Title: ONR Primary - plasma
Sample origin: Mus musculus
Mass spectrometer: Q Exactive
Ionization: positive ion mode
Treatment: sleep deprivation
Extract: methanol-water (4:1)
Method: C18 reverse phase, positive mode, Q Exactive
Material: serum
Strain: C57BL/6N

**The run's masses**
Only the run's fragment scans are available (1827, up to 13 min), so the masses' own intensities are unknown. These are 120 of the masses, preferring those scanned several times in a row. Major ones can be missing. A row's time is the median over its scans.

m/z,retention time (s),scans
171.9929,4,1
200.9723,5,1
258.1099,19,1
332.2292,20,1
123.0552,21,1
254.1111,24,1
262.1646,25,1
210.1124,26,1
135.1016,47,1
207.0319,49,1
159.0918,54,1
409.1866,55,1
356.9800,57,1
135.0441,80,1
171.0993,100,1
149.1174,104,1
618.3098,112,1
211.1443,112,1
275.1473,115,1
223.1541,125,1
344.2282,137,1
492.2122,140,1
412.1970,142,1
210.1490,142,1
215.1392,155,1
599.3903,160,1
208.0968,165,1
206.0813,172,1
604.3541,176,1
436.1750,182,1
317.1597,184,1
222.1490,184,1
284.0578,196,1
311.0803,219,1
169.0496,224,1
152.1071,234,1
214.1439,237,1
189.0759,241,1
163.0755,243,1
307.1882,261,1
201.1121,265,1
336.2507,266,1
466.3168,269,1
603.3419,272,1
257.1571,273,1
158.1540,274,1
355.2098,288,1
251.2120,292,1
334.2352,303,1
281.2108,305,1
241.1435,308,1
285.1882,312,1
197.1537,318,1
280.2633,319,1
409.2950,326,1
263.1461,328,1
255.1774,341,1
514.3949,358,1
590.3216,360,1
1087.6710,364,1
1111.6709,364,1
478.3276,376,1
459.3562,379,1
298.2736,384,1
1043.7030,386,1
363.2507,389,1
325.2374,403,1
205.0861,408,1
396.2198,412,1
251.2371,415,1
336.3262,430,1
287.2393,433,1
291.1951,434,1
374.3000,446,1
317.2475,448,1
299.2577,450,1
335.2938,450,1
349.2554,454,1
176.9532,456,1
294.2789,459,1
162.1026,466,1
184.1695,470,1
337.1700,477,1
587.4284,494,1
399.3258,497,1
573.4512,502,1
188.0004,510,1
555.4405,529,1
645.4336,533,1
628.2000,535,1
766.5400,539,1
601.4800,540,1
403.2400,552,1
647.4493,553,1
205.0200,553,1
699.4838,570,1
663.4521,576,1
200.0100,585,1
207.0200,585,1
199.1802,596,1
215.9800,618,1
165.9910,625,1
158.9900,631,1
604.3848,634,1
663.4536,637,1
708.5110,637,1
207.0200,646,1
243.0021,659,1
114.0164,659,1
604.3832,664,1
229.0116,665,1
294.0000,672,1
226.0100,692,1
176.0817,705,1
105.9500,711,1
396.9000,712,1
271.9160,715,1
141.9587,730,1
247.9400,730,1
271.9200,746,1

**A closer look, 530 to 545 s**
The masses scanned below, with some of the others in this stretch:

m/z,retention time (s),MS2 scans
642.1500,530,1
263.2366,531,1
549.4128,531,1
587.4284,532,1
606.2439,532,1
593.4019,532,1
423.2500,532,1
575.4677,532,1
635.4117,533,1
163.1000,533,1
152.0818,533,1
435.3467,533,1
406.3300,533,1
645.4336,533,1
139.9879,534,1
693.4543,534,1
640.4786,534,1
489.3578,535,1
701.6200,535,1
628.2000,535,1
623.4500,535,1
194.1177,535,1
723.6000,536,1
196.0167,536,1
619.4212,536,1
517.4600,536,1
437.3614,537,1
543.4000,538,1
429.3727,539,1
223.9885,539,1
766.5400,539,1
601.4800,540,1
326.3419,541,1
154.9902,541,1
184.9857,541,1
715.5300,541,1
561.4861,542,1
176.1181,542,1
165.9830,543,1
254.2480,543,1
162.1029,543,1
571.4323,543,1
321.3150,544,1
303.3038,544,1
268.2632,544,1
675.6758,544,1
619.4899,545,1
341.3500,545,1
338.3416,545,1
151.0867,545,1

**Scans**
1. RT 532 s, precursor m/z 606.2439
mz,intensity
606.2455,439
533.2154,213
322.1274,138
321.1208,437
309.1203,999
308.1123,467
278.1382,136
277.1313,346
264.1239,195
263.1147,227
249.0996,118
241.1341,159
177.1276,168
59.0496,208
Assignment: By mass alone: 59.0496 C3H7O+. Tentative formulas, best first: C32H36N3O9+, score 0.09. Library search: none.

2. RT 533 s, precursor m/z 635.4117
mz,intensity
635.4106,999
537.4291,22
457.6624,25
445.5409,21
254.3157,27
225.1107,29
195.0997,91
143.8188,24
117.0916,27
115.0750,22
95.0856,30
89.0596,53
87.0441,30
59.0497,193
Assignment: By mass alone: 117.0916 C6H13O2+, 95.0856 C7H11+, 89.0596 C4H9O2+, 87.0441 C4H7O2+, 59.0497 C3H7O+. Possible markers: 89.0596 (polyethylene glycol unit). Tentative formulas, best first: C34H60NaO9+, score 0.32. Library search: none.

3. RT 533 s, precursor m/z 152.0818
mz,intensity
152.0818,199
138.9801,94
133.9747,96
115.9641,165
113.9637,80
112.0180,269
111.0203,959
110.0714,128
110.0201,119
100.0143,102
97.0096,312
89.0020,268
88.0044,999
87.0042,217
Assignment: Tentative composition C7H10N3O+. This spectrum alone may not be enough to confirm it. Some main peaks are unassigned, so the spectrum may be mixed.

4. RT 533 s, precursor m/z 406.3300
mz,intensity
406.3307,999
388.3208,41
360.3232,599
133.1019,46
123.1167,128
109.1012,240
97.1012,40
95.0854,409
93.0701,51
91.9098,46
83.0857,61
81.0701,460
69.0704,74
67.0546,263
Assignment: By mass alone: 133.1019 C10H13+, 123.1167 C9H15+, 109.1012 C8H13+, 97.1012 C7H13+, 95.0854 C7H11+, 93.0701 C7H9+, 83.0857 C6H11+, 81.0701 C6H9+, 69.0704 C5H9+, 67.0546 C5H7+. No formula scored well. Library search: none.

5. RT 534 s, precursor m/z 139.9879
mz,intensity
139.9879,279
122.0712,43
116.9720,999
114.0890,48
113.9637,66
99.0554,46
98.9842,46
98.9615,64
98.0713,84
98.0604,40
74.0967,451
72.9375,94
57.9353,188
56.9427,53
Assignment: No formula scored well. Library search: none.

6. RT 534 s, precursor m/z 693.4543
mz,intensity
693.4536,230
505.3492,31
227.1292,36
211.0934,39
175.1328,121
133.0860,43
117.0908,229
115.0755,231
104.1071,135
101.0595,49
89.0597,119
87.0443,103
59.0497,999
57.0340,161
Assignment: Tentative composition C37H66NaO10+.
Fragment ions: m/z 693.4536 C37H66NaO10+ precursor; m/z 175.1328 C9H19O3+; m/z 117.0908 C6H13O2+; m/z 115.0755 C6H11O2+; m/z 101.0595 C5H9O2+; m/z 87.0443 C4H7O2+; m/z 59.0497 C3H7O+; m/z 57.0340 C3H5O+

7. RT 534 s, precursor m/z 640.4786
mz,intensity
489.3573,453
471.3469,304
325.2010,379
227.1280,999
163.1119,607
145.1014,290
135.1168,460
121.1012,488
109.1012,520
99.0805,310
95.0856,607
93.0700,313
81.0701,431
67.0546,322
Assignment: Tentative composition C36H66NO8+. (p = 0.69).
Fragment ions: m/z 325.2010 C18H29O5+; m/z 227.1280 C12H19O4+; m/z 163.1119 C11H15O+; m/z 145.1014 C11H13+; m/z 135.1168 C10H15+; m/z 121.1012 C9H13+; m/z 109.1012 C8H13+; m/z 99.0805 C6H11O+; m/z 95.0856 C7H11+; m/z 93.0700 C7H9+; m/z 81.0701 C6H9+; m/z 67.0546 C5H7+

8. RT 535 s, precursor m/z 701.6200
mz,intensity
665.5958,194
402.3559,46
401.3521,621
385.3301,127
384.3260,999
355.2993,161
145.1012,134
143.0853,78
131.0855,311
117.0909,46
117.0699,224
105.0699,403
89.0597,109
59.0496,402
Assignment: Tentative composition C44H81N2O4+. (p = 0.64).
Candidates for C44H80N2O4 [M+H]+, with the chance of each: CCCCCCC(O)CCCCCCCCCCC(=O)NCc1cccc(CNC(=O)CCCCCCCCCCC(O)CCCCCC)c1 (0.32); CCCCCCC(O)CCCCCCCCCCC(=O)NCc1ccc(CNC(=O)CCCCCCCCCCC(O)CCCCCC)cc1 (0.08); CCC(O)CCCCCCCCCCCCCCC(=O)NCc1cccc(CNC(=O)CCCCCCCCCCCCCCC(O)CC)c1 (0.03); CCCC(O)CCCCCCCCCCCCCC(=O)NCc1cccc(CNC(=O)CCCCCCCCCCCCCC(O)CCC)c1 (0.03); none of these (0.54)
Fragment ions: m/z 665.5958 C44H77N2O2+ loss of 2 H2O; m/z 401.3521 C26H45N2O+; m/z 384.3260 C26H42NO+; m/z 355.2993 C25H39O+; m/z 145.1012 C11H13+; m/z 143.0853 C11H11+; m/z 131.0855 C10H11+; m/z 117.0909 C6H13O2+; m/z 117.0699 C9H9+; m/z 105.0699 C8H9+; m/z 59.0496 C3H7O+

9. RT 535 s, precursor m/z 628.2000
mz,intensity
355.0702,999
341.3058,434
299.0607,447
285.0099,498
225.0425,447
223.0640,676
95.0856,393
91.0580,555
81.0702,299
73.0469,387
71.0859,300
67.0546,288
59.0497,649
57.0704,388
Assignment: Likely siloxane background ion. (p = 0.95)

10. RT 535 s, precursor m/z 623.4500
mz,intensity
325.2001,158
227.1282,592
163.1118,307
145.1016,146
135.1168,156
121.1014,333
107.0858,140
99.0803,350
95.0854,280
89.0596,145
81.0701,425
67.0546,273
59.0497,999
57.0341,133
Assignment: Tentative composition C36H63O8+. (p = 0.65).
Fragment ions: m/z 325.2001 C18H29O5+; m/z 227.1282 C12H19O4+; m/z 163.1118 C11H15O+; m/z 145.1016 C11H13+; m/z 135.1168 C10H15+; m/z 121.1014 C9H13+; m/z 107.0858 C8H11+; m/z 99.0803 C6H11O+; m/z 95.0854 C7H11+; m/z 81.0701 C6H9+; m/z 67.0546 C5H7+; m/z 59.0497 C3H7O+; m/z 57.0341 C3H5O+

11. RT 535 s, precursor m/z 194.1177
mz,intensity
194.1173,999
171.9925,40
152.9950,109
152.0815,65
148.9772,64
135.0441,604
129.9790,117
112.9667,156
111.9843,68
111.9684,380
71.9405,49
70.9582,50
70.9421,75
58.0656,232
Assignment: Tentatively (4-carboxyphenyl)methyl-trimethylazanium, C[N+](C)(C)Cc1ccc(C(=O)O)cc1 (C11H16NO2, [M]+).

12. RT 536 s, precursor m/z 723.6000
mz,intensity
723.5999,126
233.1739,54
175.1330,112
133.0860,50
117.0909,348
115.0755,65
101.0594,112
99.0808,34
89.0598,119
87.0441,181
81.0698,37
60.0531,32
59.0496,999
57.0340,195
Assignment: By mass alone: 133.0860 C6H13O3+, 117.0909 C6H13O2+, 115.0755 C6H11O2+, 101.0594 C5H9O2+, 89.0598 C4H9O2+, 87.0441 C4H7O2+, 59.0496 C3H7O+, 57.0340 C3H5O+. Tentative formulas, best first: C39H84N2O7P+, score 0.11; C40H83O10+, score 0.10. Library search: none.

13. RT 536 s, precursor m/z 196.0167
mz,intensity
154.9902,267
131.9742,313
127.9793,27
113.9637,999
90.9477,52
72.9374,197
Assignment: Likely inorganic or metal-containing ion. (p = 0.80)

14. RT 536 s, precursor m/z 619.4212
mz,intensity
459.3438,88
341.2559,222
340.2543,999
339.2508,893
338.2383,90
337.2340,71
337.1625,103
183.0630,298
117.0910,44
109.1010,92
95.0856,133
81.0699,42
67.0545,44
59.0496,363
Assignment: By mass alone: 109.1010 C8H13+, 95.0856 C7H11+, 59.0496 C3H7O+. No formula scored well. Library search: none.

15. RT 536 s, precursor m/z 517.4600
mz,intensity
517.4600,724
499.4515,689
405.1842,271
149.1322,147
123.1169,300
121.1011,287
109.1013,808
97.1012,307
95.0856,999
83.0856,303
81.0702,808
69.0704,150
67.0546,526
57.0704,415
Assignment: Tentative composition C34H61O3+. (p = 0.54).
Candidates for C34H62O4 [M+H-H2O]+, with the chance of each: 16-[(9Z,12Z)-octadeca-9,12-dienoyl]oxyhexadecanoic acid, CCCCCC=CCC=CCCCCCCCC(=O)OCCCCCCCCCCCCCCCC(=O)O (0.26); CCCCCCC=CCCCCCCCC(=O)OC(CC=CCCCCCCCC(=O)O)CCCCCC (0.04); 3-[(9Z,12Z)-octadeca-9,12-dienoyl]oxyhexadecanoic acid, CCCCCC=CCC=CCCCCCCCC(=O)OC(CCCCCCCCCCCCC)CC(=O)O (0.04); none of these (0.66)
Fragment ions: m/z 517.4600 C34H61O3+ precursor; m/z 499.4515 C34H59O2+ loss of H2O; m/z 149.1322 C11H17+; m/z 123.1169 C9H15+; m/z 121.1011 C9H13+; m/z 109.1013 C8H13+; m/z 97.1012 C7H13+; m/z 95.0856 C7H11+; m/z 83.0856 C6H11+; m/z 81.0702 C6H9+; m/z 69.0704 C5H9+; m/z 67.0546 C5H7+; m/z 57.0704 C4H9+

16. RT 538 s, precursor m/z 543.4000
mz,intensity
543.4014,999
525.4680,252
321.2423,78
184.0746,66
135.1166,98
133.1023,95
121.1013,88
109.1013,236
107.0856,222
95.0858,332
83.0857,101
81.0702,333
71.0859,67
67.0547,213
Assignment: Tentative composition C29H55N2O7+. Another ion of the same compound would help confirm this. (p = 0.74).
Fragment ions: m/z 543.4014 C29H55N2O7+ precursor; m/z 321.2423 C20H33O3+; m/z 135.1166 C10H15+; m/z 133.1023 C10H13+; m/z 121.1013 C9H13+; m/z 109.1013 C8H13+; m/z 107.0856 C8H11+; m/z 95.0858 C7H11+; m/z 83.0857 C6H11+; m/z 81.0702 C6H9+; m/z 71.0859 C5H11+; m/z 67.0547 C5H7+

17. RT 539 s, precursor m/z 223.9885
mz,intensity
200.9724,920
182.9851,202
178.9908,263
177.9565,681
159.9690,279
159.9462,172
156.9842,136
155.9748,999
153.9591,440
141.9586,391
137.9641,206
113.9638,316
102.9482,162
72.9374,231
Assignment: Likely inorganic or metal-containing ion. (p = 0.80)

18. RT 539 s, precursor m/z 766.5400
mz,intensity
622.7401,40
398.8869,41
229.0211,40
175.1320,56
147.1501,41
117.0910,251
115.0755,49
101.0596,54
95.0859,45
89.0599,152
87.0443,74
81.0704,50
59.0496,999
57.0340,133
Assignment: Ion formula C43H77NO8P+; adduct and structure open. (p = 0.92). Likely class: Glycerophospholipids.
Fragment ions: m/z 117.0910 C6H13O2+; m/z 115.0755 C6H11O2+; m/z 101.0596 C5H9O2+; m/z 95.0859 C7H11+; m/z 87.0443 C4H7O2+; m/z 81.0704 C6H9+; m/z 59.0496 C3H7O+; m/z 57.0340 C3H5O+

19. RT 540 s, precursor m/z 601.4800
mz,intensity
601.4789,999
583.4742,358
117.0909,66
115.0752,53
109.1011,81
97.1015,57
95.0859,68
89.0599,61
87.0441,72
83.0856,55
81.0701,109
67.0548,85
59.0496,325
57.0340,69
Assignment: Ion C36H66NaO5+, likely [M+Na]+ of C36H66O5; structure open. (p = 0.78).
Candidates for C36H66O5 [M+Na]+, with the chance of each: CCCCCC=CCCC(CCCCCCCC(=O)O)OC(CCC=CCCCCC)CCCCCCCC(=O)O (0.08); CCCCCCCCCCCCCC(O)C1CCC(C(O)CCCCCCCCCCCCC2=CC(C)OC2=O)O1 (in silico) (0.05); none of these (0.87)
Fragment ions: m/z 601.4789 C36H66NaO5+ precursor; m/z 117.0909 C6H13O2+; m/z 115.0752 C6H11O2+; m/z 109.1011 C8H13+; m/z 97.1015 C7H13+; m/z 95.0859 C7H11+; m/z 87.0441 C4H7O2+; m/z 83.0856 C6H11+; m/z 81.0701 C6H9+; m/z 67.0548 C5H7+; m/z 59.0496 C3H7O+; m/z 57.0340 C3H5O+

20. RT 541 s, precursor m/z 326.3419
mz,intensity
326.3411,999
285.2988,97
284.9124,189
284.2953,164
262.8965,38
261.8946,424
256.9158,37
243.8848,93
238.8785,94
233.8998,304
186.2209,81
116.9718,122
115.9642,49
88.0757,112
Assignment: Tentative composition C21H44NO+.

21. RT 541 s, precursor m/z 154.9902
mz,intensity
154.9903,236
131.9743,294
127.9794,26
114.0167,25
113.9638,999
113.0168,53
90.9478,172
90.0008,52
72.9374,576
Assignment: Likely inorganic or metal-containing ion. (p = 0.80)

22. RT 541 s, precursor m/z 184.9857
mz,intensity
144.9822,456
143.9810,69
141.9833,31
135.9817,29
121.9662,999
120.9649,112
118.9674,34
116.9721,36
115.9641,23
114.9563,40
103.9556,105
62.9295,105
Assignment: Likely inorganic or metal-containing ion. (p = 0.80)

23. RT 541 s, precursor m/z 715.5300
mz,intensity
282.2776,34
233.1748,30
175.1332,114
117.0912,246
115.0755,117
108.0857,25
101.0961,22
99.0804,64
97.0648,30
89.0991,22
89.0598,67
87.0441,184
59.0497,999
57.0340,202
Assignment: By mass alone: 117.0912 C6H13O2+, 115.0755 C6H11O2+, 99.0804 C6H11O+, 89.0598 C4H9O2+, 87.0441 C4H7O2+, 59.0497 C3H7O+, 57.0340 C3H5O+. Tentative formulas, best first: C47H71O5+, score 0.49. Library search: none.

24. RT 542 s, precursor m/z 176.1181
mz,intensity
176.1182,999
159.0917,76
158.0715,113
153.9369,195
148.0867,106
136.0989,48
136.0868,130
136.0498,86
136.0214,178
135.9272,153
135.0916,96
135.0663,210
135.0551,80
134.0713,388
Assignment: Tentative composition C10H14N3+.

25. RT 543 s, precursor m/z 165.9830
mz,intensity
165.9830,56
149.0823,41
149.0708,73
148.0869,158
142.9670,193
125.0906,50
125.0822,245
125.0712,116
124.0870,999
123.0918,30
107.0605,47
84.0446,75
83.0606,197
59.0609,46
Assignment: No formula scored well. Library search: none.

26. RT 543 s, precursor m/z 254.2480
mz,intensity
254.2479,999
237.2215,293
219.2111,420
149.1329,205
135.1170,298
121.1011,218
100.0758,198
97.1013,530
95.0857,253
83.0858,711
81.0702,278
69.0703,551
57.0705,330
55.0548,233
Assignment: Ion C16H32NO+, likely [M+H]+ of C16H31NO; structure open. (p = 0.75). Likely class: Fatty Acyls.
Fragment ions: m/z 254.2479 C16H32NO+ precursor; m/z 237.2215 C16H29O+ loss of NH3; m/z 219.2111 C16H27+ loss of H2O + NH3; m/z 135.1170 C10H15+; m/z 121.1011 C9H13+; m/z 100.0758 C5H10NO+ loss of C11H22; m/z 97.1013 C7H13+ loss of C9H19NO; m/z 95.0857 C7H11+ loss of C9H21NO; m/z 83.0858 C6H11+ loss of C10H21NO; m/z 81.0702 C6H9+ loss of C10H23NO; m/z 69.0703 C5H9+ loss of C11H23NO; m/z 57.0705 C4H9+ loss of C12H23NO; m/z 55.0548 C4H7+ loss of C12H25NO

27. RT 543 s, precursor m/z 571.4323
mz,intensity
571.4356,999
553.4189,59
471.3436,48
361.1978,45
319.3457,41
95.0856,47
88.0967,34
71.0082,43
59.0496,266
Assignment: Tentative formulas, best first: C31H59N2O7+, score 0.76; C34H60NaO5+, score 0.12. Top candidate: [M+H]+ of C31H58N2O7. If C31H59N2O7+: fragments: 471.3436 C25H47N2O6+, 361.1978 C16H29N2O7+, 95.0856 C7H11+, 59.0496 C3H7O+. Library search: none.

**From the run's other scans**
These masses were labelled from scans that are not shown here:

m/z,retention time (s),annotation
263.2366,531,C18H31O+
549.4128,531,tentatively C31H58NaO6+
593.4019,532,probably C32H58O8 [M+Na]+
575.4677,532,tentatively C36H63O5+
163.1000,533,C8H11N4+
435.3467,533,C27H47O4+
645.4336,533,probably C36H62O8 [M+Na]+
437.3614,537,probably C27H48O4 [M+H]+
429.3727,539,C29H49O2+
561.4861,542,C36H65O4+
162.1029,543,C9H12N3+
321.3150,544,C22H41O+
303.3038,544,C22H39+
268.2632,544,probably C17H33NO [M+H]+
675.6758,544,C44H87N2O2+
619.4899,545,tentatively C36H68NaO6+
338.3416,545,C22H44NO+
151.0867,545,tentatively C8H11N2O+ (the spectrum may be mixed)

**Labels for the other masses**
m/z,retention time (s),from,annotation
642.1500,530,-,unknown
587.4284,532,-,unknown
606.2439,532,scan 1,unknown
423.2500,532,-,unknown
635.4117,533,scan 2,unknown
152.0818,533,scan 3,tentatively C7H10N3O+ (the spectrum may be mixed)
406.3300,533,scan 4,unknown
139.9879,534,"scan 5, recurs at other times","unknown (perhaps background, or a peak's tail)"
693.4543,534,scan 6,tentatively C37H66NaO10+
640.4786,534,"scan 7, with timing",probably [M+NH4]+ of the molecule that gives 645.4336 (C36H62O8)
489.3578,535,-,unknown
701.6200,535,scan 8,tentatively C44H81N2O4+
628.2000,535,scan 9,probably a siloxane background ion
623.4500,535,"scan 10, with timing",probably [M+H]+ of the molecule that gives 645.4336 (C36H62O8)
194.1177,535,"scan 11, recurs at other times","tentatively (4-carboxyphenyl)methyl-trimethylazanium, C11H16NO2 [M]+, usually a lab contaminant (perhaps background, or a peak's tail)"
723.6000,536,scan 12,unknown
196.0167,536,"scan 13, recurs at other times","probably an inorganic or metal-containing ion (perhaps background, or a peak's tail)"
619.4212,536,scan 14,unknown
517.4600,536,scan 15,tentatively C34H61O3+
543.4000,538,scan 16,tentatively C29H55N2O7+
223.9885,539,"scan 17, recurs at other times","probably an inorganic or metal-containing ion (perhaps background, or a peak's tail)"
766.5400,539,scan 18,C43H77NO8P+
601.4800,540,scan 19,probably C36H66O5 [M+Na]+
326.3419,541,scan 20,tentatively C21H44NO+
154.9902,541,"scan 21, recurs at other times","probably an inorganic or metal-containing ion (perhaps background, or a peak's tail)"
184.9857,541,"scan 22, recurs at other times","probably an inorganic or metal-containing ion (perhaps background, or a peak's tail)"
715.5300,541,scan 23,unknown
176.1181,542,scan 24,tentatively C10H14N3+
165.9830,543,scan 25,unknown
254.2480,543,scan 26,probably C16H31NO [M+H]+
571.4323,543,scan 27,unknown
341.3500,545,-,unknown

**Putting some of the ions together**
- At 533 s, 3 masses probably come from one molecule, C36H62O8: 645.4336 [M+Na]+, 623.4500 [M+H]+ and 640.4786 [M+NH4]+.